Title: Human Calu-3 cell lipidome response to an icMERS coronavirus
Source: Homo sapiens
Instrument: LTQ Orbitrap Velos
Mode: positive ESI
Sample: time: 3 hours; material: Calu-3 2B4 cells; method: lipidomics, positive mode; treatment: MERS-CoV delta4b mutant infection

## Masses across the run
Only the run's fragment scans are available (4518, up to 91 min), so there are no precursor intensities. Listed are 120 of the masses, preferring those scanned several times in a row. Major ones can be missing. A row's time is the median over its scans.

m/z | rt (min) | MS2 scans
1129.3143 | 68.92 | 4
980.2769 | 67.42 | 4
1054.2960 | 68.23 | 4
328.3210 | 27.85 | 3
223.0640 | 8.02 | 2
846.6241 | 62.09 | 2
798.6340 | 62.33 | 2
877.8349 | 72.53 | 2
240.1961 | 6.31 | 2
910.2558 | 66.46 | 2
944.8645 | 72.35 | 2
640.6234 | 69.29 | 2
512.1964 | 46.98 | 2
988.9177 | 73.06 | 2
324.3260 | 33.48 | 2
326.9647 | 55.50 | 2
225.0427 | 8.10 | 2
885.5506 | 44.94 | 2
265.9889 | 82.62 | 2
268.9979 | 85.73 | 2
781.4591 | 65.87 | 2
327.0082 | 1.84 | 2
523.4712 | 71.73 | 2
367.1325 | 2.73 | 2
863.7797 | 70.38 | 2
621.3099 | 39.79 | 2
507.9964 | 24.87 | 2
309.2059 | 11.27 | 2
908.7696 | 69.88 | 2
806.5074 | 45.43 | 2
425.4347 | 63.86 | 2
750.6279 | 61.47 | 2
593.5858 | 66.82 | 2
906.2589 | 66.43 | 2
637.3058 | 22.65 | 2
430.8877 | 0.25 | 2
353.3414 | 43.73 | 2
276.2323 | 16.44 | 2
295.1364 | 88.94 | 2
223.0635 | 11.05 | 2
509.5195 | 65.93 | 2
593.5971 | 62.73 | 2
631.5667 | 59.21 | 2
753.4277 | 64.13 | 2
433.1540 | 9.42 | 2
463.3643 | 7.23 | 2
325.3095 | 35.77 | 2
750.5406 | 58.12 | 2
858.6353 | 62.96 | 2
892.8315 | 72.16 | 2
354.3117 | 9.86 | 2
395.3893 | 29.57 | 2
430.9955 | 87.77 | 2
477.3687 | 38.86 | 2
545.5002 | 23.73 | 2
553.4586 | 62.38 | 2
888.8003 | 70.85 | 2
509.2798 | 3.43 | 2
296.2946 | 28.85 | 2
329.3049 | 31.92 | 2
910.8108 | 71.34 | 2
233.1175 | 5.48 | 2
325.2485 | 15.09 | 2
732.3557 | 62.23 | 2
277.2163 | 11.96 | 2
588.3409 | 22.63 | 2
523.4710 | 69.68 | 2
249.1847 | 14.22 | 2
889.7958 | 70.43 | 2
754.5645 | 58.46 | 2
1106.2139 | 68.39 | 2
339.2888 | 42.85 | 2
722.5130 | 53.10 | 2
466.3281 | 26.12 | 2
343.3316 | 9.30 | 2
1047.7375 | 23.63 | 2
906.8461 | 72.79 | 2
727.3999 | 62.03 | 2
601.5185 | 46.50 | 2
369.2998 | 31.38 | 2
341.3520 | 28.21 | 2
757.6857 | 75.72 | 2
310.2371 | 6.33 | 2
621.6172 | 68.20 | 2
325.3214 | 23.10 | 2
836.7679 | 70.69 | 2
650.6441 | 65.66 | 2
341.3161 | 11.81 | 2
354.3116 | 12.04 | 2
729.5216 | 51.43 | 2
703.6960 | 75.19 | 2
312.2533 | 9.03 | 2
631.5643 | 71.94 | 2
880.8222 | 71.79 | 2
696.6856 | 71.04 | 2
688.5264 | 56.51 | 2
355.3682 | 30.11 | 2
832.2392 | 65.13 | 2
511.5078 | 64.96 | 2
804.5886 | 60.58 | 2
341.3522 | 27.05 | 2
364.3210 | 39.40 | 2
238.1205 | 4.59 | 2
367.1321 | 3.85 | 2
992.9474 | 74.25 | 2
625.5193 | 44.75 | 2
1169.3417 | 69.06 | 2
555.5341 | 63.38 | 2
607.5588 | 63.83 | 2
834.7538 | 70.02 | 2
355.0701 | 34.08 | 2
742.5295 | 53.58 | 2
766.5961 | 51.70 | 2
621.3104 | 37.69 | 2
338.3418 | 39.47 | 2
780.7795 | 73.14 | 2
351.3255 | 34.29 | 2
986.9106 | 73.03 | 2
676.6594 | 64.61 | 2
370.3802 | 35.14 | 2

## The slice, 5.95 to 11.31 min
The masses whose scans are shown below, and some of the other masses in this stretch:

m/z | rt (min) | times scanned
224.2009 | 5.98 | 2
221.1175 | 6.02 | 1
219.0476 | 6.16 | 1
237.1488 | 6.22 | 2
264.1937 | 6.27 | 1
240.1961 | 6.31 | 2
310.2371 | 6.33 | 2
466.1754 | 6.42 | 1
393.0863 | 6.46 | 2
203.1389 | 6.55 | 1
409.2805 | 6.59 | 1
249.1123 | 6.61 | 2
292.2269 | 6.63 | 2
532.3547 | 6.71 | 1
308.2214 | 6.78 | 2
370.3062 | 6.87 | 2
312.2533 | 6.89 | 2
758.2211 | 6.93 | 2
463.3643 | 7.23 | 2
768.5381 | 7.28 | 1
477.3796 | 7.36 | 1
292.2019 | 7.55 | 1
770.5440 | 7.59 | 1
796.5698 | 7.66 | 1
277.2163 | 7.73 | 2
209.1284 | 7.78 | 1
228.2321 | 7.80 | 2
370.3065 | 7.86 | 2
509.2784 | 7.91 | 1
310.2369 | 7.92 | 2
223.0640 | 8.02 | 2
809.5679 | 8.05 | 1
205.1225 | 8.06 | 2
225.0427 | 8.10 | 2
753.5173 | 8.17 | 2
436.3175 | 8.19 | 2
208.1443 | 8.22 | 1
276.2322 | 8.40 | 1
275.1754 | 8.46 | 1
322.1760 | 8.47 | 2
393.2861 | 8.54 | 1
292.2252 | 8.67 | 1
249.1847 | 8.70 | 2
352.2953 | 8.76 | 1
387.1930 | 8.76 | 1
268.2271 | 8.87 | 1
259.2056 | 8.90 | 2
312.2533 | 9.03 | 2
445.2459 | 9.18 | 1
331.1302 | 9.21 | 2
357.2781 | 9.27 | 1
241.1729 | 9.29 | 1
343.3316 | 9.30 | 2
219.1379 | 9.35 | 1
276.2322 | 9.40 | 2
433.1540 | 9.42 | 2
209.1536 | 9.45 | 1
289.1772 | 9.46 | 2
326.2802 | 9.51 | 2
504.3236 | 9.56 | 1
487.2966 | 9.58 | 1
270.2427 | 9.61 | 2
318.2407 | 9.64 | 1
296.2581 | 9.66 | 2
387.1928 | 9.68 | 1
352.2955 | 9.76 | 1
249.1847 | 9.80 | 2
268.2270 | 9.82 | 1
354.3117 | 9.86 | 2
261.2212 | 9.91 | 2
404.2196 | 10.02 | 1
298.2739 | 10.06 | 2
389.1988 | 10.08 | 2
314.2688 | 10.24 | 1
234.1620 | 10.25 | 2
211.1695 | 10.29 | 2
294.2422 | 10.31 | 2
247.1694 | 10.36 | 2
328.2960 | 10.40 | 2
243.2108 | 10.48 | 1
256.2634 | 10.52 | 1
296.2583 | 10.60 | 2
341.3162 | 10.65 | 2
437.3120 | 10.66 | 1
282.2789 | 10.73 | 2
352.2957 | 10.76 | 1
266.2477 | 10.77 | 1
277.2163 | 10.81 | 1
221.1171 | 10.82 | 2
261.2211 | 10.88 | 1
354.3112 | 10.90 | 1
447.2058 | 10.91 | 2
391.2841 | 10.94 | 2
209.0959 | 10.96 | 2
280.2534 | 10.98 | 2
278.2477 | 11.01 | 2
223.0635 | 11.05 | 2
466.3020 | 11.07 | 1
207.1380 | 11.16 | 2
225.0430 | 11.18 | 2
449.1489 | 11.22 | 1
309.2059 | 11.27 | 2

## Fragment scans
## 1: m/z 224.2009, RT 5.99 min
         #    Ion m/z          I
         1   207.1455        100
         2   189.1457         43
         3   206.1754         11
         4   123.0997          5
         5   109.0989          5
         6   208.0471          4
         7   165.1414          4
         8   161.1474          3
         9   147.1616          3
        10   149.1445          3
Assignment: Tentative composition C14H26NO+. Much of the strong signal is not assigned to this ion.

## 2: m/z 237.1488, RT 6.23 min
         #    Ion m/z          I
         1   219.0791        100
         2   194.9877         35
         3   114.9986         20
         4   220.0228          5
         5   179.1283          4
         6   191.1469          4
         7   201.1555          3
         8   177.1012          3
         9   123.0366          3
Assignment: The ion is C14H21O3+. This scan alone may not settle the call. Much of the strong signal is not assigned to this ion.

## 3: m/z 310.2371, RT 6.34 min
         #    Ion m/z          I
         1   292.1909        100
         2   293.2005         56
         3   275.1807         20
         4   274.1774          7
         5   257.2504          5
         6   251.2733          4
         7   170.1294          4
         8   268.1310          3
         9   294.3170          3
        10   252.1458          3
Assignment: The ion is C18H32NO3+. This scan alone may not settle the call. Much of the strong signal is not assigned to this ion.

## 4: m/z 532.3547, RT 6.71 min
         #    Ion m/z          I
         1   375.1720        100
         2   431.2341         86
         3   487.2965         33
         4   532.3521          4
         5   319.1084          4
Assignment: Precursor loses C2H7N to 487.2965. Ranked ion formulas (unconfirmed): C31H51NO4P+ 0.44. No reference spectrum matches.

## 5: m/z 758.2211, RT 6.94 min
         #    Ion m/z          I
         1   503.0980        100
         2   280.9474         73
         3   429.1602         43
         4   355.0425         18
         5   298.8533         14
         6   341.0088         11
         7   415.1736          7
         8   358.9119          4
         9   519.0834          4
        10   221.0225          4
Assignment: Reads as siloxane background ion. This scan alone may not settle the call.

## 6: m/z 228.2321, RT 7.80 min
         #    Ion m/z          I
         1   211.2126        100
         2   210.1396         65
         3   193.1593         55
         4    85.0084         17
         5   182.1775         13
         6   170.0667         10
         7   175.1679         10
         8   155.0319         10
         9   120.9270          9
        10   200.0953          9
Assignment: Tentative composition C14H30NO+.

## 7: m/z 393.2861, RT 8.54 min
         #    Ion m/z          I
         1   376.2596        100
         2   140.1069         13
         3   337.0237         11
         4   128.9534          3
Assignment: Precursor loses NH3 to 376.2596. Ranked ion formulas (unconfirmed): C21H37N4O3+ 0.94. The first would be C21H36N4O3 as [M+H]+. Assuming C21H37N4O3+: assigned product ions: 376.2596 C21H34N3O3+, 140.1069 C8H14NO+. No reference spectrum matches.

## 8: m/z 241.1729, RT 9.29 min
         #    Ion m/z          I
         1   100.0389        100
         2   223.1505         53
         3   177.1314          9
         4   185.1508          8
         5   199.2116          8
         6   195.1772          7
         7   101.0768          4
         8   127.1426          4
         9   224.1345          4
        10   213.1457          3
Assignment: The ion is C13H25N2S+. This scan alone may not settle the call. Much of the strong signal is not assigned to this ion.

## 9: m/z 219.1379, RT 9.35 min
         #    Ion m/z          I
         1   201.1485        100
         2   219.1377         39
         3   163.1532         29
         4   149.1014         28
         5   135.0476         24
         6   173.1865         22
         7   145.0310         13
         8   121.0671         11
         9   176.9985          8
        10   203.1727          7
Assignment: The ion is C14H19O2+. This scan alone may not settle the call. Much of the strong signal is not assigned to this ion.

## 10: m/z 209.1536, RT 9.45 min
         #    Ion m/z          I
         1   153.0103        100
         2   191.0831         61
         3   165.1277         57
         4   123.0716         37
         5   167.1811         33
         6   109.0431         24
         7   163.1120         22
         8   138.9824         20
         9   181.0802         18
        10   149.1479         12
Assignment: The ion is C13H21O2+. This scan alone may not settle the call. Much of the strong signal is not assigned to this ion.

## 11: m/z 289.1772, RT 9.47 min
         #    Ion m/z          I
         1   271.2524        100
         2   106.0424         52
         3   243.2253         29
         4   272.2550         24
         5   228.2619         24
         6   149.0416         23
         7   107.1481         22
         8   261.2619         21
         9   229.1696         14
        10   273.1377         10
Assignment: Tentative composition C16H26NaO3+. This ion alone may not settle the call.

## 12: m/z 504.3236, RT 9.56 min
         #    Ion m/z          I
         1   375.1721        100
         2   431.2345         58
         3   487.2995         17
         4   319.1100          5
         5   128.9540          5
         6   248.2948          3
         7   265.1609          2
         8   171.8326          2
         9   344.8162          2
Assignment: Tentative composition C29H47NO4P+.
Peak formulas, by exact mass:
  431.2345 = C25H36O4P+ (C4H11N lost)
  375.1721 = C21H28O4P+
  319.1100 = C17H20O4P+
Possible structures for C29H43O4P [M+NH4]+ (probability):
  0.47 CC(C)(C)c1cc2c(c(C(C)(C)C)c1)OP(=O)(O)Oc1c(cc(C(C)(C)C)cc1C(C)(C)C)C2
  0.53 something else

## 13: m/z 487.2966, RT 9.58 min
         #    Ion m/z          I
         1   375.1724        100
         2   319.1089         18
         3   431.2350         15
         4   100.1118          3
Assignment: [M+H]+ of C29H43O4P; best candidate, uncertain: CC(C)(C)c1cc2c(c(C(C)(C)C)c1)OP(=O)(O)Oc1c(cc(C(C)(C)C)cc1C(C)(C)C)C2. Class: Organic phosphoric acids and derivatives.
Peak formulas, by exact mass:
  431.2350 = C25H36O4P+ (C4H8 lost)
  375.1724 = C21H28O4P+
  319.1089 = C17H20O4P+
Possible structures for C29H43O4P [M+H]+ (probability):
  0.52 CC(C)(C)c1cc2c(c(C(C)(C)C)c1)OP(=O)(O)Oc1c(cc(C(C)(C)C)cc1C(C)(C)C)C2
  0.04 CC(C)(C)c1ccc2c(C(C)(C)C)c1Cc1c(C(C)(C)C)ccc(c1C(C)(C)C)OP(=O)(O)O2
  0.04 COP1(=O)Oc2c(cc(C(C)(C)C)cc2C(C)(C)C)-c2cc(C(C)(C)C)cc(C(C)(C)C)c2O1
  0.04 CC(C)(C)c1cc2c(c(C(C)(C)C)c1)Cc1c(cc(C(C)(C)C)cc1C(C)(C)C)OP(=O)(O)O2
  0.36 something else

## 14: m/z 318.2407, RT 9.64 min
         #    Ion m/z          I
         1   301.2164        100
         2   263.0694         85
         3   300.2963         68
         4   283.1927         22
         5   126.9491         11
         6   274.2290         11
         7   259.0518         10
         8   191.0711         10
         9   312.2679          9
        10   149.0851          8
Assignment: The ion is C18H33NNaO2+. This ion alone may not settle the call.

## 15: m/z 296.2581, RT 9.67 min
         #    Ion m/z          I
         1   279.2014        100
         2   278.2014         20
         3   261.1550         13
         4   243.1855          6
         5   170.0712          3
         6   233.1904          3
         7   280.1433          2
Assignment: Tentative composition C18H34NO2+. Much of the strong signal is not assigned to this ion.

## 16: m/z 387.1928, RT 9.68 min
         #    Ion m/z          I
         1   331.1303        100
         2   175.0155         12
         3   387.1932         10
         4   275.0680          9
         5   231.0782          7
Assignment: Precursor loses C4H8 to 331.1303. Ranked ion formulas (unconfirmed): C19H32O6P+ 0.58; C24H28NaO3+ 0.09. Assuming C19H32O6P+: assigned product ions: 331.1303 C15H24O6P+, 275.0680 C11H16O6P+, 231.0782 C10H16O4P+, 175.0155 C6H8O4P+. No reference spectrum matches.

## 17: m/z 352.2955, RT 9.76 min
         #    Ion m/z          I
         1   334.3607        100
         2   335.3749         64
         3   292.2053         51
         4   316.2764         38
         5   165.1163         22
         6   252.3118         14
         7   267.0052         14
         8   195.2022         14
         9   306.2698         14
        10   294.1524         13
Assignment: Tentative composition C20H38N3O2+. This scan alone may not settle the call.

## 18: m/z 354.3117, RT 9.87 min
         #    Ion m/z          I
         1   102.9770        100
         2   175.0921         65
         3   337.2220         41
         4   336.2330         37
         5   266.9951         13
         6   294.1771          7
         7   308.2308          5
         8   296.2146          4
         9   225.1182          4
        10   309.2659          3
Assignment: Reads as siloxane background ion. This scan alone may not settle the call.

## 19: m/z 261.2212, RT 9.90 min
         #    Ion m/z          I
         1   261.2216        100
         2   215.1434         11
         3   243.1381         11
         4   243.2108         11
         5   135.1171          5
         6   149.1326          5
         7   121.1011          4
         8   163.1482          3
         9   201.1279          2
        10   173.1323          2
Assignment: The ion is C18H29O+.
Peak formulas, by exact mass:
  261.2216 = precursor
  243.2108 = C18H27+ (H2O lost)
  173.1323 = C13H17+ (C5H12O lost)
  163.1482 = C12H19+ (C6H10O lost)
  149.1326 = C11H17+
  135.1171 = C10H15+
  121.1011 = C9H13+

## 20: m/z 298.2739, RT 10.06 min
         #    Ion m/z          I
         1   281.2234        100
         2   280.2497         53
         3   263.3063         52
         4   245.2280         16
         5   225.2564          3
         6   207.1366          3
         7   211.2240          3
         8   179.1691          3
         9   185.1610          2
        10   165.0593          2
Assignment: Tentative composition C18H36NO2+. Much of the strong signal is not assigned to this ion.

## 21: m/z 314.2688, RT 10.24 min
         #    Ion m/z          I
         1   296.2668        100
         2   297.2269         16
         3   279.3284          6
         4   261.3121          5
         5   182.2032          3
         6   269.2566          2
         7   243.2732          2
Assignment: Tentative composition C18H36NO3+. Much of the strong signal is not assigned to this ion.

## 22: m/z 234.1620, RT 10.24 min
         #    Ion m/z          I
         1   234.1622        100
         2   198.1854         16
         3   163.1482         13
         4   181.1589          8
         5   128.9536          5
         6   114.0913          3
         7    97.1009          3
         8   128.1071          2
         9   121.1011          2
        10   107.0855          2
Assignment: [M+H]+ of C12H24ClNO; a weak lead is 12-chlorododecanamide, NC(=O)CCCCCCCCCCCCl or something close to it. This scan alone may not settle the call.
Peak formulas, by exact mass:
  234.1622 = precursor
  198.1854 = C12H24NO+ (HCl lost)
  128.1071 = C7H14NO+
  121.1011 = C9H13+
  114.0913 = C6H12NO+
  107.0855 = C8H11+
  97.1009 = C7H13+

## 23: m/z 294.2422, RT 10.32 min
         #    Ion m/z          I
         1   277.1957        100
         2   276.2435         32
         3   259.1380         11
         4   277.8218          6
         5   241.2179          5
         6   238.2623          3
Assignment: The ion is C18H32NO2+. This scan alone may not settle the call. Much of the strong signal is not assigned to this ion.

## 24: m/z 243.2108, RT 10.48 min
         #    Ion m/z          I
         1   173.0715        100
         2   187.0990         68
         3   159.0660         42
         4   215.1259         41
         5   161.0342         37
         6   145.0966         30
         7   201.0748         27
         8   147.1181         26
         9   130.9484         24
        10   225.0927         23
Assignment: The ion is C18H27+. This scan alone may not settle the call. Much of the strong signal is not assigned to this ion.

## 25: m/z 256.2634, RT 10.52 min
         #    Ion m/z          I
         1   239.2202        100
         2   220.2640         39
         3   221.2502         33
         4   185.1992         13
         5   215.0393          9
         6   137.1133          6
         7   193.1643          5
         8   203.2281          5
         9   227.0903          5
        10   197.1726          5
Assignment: Tentative composition C16H34NO+.

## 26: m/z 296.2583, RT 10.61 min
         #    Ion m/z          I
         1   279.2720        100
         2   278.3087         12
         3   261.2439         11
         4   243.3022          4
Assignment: Tentative composition C18H34NO2+. Much of the strong signal is not assigned to this ion.

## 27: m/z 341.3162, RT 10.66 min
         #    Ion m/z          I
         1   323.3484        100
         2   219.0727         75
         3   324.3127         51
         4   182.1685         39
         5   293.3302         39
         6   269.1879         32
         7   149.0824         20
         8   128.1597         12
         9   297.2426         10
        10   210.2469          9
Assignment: Tentative composition C20H41N2O2+. This scan alone may not settle the call. Much of the strong signal is not assigned to this ion.

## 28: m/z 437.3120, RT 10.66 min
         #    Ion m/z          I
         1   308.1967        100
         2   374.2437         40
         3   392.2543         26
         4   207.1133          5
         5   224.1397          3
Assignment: Precursor loses C2H7N to 392.2543. Ranked ion formulas (unconfirmed): C23H41N4O4+ 0.79. The first would be C23H40N4O4 as [M+H]+. Assuming C23H41N4O4+: fragments: 392.2543 C21H34N3O4+, 374.2437 C21H32N3O3+, 308.1967 C16H26N3O3+, 207.1133 C11H15N2O2+. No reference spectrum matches.

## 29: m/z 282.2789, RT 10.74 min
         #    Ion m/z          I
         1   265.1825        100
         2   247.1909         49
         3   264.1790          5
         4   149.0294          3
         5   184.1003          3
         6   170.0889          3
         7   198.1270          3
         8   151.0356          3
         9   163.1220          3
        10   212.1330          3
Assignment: The ion is C18H36NO+. This scan alone may not settle the call. Much of the strong signal is not assigned to this ion.

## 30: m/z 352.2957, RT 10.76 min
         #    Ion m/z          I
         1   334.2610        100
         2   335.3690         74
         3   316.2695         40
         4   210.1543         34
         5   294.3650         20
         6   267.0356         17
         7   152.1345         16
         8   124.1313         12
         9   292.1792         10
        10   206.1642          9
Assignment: Tentative composition C20H38N3O2+.

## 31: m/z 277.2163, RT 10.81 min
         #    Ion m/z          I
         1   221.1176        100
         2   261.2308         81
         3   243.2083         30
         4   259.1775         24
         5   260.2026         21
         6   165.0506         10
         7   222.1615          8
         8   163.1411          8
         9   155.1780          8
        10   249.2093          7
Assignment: Tentative composition C18H29O2+. This scan alone may not settle the call. Much of the strong signal is not assigned to this ion.

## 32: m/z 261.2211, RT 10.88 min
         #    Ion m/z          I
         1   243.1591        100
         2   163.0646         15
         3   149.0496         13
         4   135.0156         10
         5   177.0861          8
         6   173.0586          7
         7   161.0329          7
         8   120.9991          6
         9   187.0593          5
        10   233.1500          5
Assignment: Tentative composition C18H29O+. This scan alone may not settle the call. Much of the strong signal is not assigned to this ion.

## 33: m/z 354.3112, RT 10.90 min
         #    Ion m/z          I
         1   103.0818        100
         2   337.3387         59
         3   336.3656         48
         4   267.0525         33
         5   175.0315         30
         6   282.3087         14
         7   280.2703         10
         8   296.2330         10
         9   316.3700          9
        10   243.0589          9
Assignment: Reads as siloxane background ion. This scan alone may not settle the call.

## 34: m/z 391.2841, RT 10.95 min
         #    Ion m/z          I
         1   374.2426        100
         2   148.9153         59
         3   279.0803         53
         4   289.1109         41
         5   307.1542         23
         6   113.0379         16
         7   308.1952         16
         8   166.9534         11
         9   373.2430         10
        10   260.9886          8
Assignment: Tentative composition C24H39O4+. Much of the strong signal is not assigned to this ion.

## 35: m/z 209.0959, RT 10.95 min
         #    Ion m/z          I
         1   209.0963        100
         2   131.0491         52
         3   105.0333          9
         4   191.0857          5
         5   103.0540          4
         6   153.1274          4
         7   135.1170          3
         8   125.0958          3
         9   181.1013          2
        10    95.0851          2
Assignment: [M+H]+ of C15H12O, probably Chalcone, O=C(C=Cc1ccccc1)c1ccccc1. Class: Linear 1,3-diarylpropanoids.
Peak formulas, by exact mass:
  209.0963 = precursor
  191.0857 = C15H11+ (H2O lost)
  181.1013 = C14H13+ (CO lost)
  131.0491 = C9H7O+ (C6H6 lost)
  105.0333 = C7H5O+ benzoyl
  103.0540 = C8H7+ from *C=Cc1ccccc1
Possible structures for C15H12O [M+H]+ (probability):
  0.86 Chalcone, O=C(C=Cc1ccccc1)c1ccccc1
  0.14 something else

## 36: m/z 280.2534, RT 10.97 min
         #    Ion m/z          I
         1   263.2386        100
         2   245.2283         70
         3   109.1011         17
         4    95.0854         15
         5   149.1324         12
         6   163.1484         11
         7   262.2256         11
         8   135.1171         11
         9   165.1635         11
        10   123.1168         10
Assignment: Formula: undetermined. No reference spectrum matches.

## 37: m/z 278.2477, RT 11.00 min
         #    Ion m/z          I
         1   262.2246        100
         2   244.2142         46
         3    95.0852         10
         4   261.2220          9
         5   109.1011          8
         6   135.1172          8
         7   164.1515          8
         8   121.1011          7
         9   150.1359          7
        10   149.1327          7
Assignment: The ion is C18H32NO+. This scan alone may not settle the call. Much of the strong signal is not assigned to this ion.

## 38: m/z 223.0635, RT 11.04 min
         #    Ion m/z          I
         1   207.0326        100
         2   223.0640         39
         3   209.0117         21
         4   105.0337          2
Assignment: Reads as siloxane background ion.

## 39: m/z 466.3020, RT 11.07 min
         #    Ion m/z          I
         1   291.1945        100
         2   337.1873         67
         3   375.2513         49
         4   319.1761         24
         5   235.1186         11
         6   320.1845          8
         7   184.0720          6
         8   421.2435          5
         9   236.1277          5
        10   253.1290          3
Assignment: Formula: undetermined. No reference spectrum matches.

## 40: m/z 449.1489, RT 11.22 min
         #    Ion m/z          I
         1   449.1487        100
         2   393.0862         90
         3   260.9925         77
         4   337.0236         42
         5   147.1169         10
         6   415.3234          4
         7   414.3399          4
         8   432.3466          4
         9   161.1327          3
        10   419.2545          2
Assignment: Precursor loses C4H8 to 393.0862. Ranked ion formulas (unconfirmed): C20H25N4O6S+ 0.59. The first would be C20H24N4O6S as [M+H]+. Assuming C20H25N4O6S+: fragments: 393.0862 C16H17N4O6S+, 337.0236 C12H9N4O6S+, 260.9925 C6H5N4O6S+, 147.1169 C11H15+. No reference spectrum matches.

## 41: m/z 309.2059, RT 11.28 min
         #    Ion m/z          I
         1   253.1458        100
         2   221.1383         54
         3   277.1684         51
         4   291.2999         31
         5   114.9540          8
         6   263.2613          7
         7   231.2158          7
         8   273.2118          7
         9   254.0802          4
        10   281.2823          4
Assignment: The ion is C18H29O4+. This scan alone may not settle the call. Much of the strong signal is not assigned to this ion.

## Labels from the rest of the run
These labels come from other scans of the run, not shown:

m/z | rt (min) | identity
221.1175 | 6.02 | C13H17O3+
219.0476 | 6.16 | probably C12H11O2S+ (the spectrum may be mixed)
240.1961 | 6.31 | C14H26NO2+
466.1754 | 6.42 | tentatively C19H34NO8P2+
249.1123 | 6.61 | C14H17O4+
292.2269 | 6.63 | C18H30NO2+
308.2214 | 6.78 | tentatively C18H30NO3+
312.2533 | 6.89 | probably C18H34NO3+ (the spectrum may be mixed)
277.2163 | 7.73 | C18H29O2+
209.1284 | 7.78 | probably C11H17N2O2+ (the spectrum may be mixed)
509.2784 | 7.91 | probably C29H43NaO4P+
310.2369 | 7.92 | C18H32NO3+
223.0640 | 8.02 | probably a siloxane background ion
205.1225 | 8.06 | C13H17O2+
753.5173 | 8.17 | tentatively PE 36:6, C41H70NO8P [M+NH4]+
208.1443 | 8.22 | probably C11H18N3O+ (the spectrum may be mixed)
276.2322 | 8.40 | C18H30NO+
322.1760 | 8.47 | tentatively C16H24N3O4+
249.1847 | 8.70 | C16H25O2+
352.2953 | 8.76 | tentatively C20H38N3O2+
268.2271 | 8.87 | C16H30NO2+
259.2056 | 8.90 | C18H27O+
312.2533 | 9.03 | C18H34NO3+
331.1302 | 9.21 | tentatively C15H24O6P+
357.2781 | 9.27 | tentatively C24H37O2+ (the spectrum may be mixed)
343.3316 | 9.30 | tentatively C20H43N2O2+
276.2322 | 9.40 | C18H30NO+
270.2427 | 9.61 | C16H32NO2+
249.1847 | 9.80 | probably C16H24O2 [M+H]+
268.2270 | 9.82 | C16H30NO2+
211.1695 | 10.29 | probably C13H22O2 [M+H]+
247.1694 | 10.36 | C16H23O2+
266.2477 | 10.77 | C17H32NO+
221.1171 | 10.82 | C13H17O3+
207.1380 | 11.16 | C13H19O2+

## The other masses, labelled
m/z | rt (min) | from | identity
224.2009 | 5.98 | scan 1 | tentatively C14H26NO+ (the spectrum may be mixed)
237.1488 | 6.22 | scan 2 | probably C14H21O3+ (the spectrum may be mixed)
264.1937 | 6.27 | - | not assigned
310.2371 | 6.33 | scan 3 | probably C18H32NO3+ (the spectrum may be mixed)
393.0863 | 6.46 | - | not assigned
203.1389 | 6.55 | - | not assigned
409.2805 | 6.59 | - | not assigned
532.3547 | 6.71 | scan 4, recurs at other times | not assigned (perhaps background, or a peak's tail)
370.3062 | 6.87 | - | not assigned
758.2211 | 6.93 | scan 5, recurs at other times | probably a siloxane background ion (perhaps background, or a peak's tail)
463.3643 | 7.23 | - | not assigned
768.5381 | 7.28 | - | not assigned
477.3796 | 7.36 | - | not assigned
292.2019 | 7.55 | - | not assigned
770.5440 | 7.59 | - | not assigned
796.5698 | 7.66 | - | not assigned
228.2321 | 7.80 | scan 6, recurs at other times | tentatively C14H30NO+ (perhaps background, or a peak's tail)
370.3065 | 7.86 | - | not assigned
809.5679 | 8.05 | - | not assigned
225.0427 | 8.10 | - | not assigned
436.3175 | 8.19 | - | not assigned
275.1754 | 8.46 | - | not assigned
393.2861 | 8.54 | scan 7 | not assigned
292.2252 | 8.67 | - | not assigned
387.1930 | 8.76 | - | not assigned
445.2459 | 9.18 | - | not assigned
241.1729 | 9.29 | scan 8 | probably C13H25N2S+ (the spectrum may be mixed)
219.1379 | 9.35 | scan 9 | probably C14H19O2+ (the spectrum may be mixed)
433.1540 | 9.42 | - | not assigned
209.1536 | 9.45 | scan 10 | probably C13H21O2+ (the spectrum may be mixed)
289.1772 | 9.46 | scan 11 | tentatively C16H26NaO3+
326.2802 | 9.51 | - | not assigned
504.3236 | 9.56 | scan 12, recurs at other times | tentatively C29H47NO4P+ (perhaps background, or a peak's tail)
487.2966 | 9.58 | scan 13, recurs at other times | tentatively CC(C)(C)c1cc2c(c(C(C)(C)C)c1)OP(=O)(O)Oc1c(cc(C(C)(C)C)cc1C(C)(C)C)C2, C29H43O4P [M+H]+, usually a lab contaminant (perhaps background, or a peak's tail)
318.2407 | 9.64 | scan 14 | probably C18H33NNaO2+
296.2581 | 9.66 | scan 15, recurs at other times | tentatively C18H34NO2+ (the spectrum may be mixed) (perhaps background, or a peak's tail)
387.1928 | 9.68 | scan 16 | not assigned
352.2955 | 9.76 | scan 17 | tentatively C20H38N3O2+
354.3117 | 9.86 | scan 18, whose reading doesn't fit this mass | not assigned
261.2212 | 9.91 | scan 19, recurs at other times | C18H29O+ (perhaps background, or a peak's tail)
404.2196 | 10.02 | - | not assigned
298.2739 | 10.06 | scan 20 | tentatively C18H36NO2+ (the spectrum may be mixed)
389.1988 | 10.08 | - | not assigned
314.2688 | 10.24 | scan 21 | tentatively C18H36NO3+ (the spectrum may be mixed)
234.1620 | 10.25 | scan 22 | tentatively 12-chlorododecanamide or an isomer, C12H24ClNO [M+H]+
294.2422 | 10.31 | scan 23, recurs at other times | probably C18H32NO2+ (the spectrum may be mixed) (perhaps background, or a peak's tail)
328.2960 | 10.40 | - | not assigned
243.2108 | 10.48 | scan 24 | probably C18H27+ (the spectrum may be mixed)
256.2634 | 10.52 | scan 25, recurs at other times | tentatively C16H34NO+ (perhaps background, or a peak's tail)
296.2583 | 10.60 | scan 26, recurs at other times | tentatively C18H34NO2+ (the spectrum may be mixed) (perhaps background, or a peak's tail)
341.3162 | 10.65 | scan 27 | tentatively C20H41N2O2+ (the spectrum may be mixed)
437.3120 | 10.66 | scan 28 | not assigned
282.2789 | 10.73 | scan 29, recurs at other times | probably C18H36NO+ (the spectrum may be mixed) (perhaps background, or a peak's tail)
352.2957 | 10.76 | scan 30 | tentatively C20H38N3O2+
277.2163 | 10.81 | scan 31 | tentatively C18H29O2+ (the spectrum may be mixed)
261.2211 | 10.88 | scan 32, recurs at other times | tentatively C18H29O+ (the spectrum may be mixed) (perhaps background, or a peak's tail)
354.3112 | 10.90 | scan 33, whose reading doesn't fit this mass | not assigned
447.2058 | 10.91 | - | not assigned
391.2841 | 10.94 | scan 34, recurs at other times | tentatively C24H39O4+ (the spectrum may be mixed) (perhaps background, or a peak's tail)
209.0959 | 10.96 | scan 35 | likely Chalcone, C15H12O [M+H]+
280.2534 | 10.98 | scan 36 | not assigned
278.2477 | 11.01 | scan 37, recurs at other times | probably C18H32NO+ (the spectrum may be mixed) (perhaps background, or a peak's tail)
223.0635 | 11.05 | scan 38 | probably a siloxane background ion
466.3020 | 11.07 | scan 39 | not assigned
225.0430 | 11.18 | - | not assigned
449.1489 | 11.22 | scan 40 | not assigned
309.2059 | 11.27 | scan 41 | probably C18H29O4+ (the spectrum may be mixed)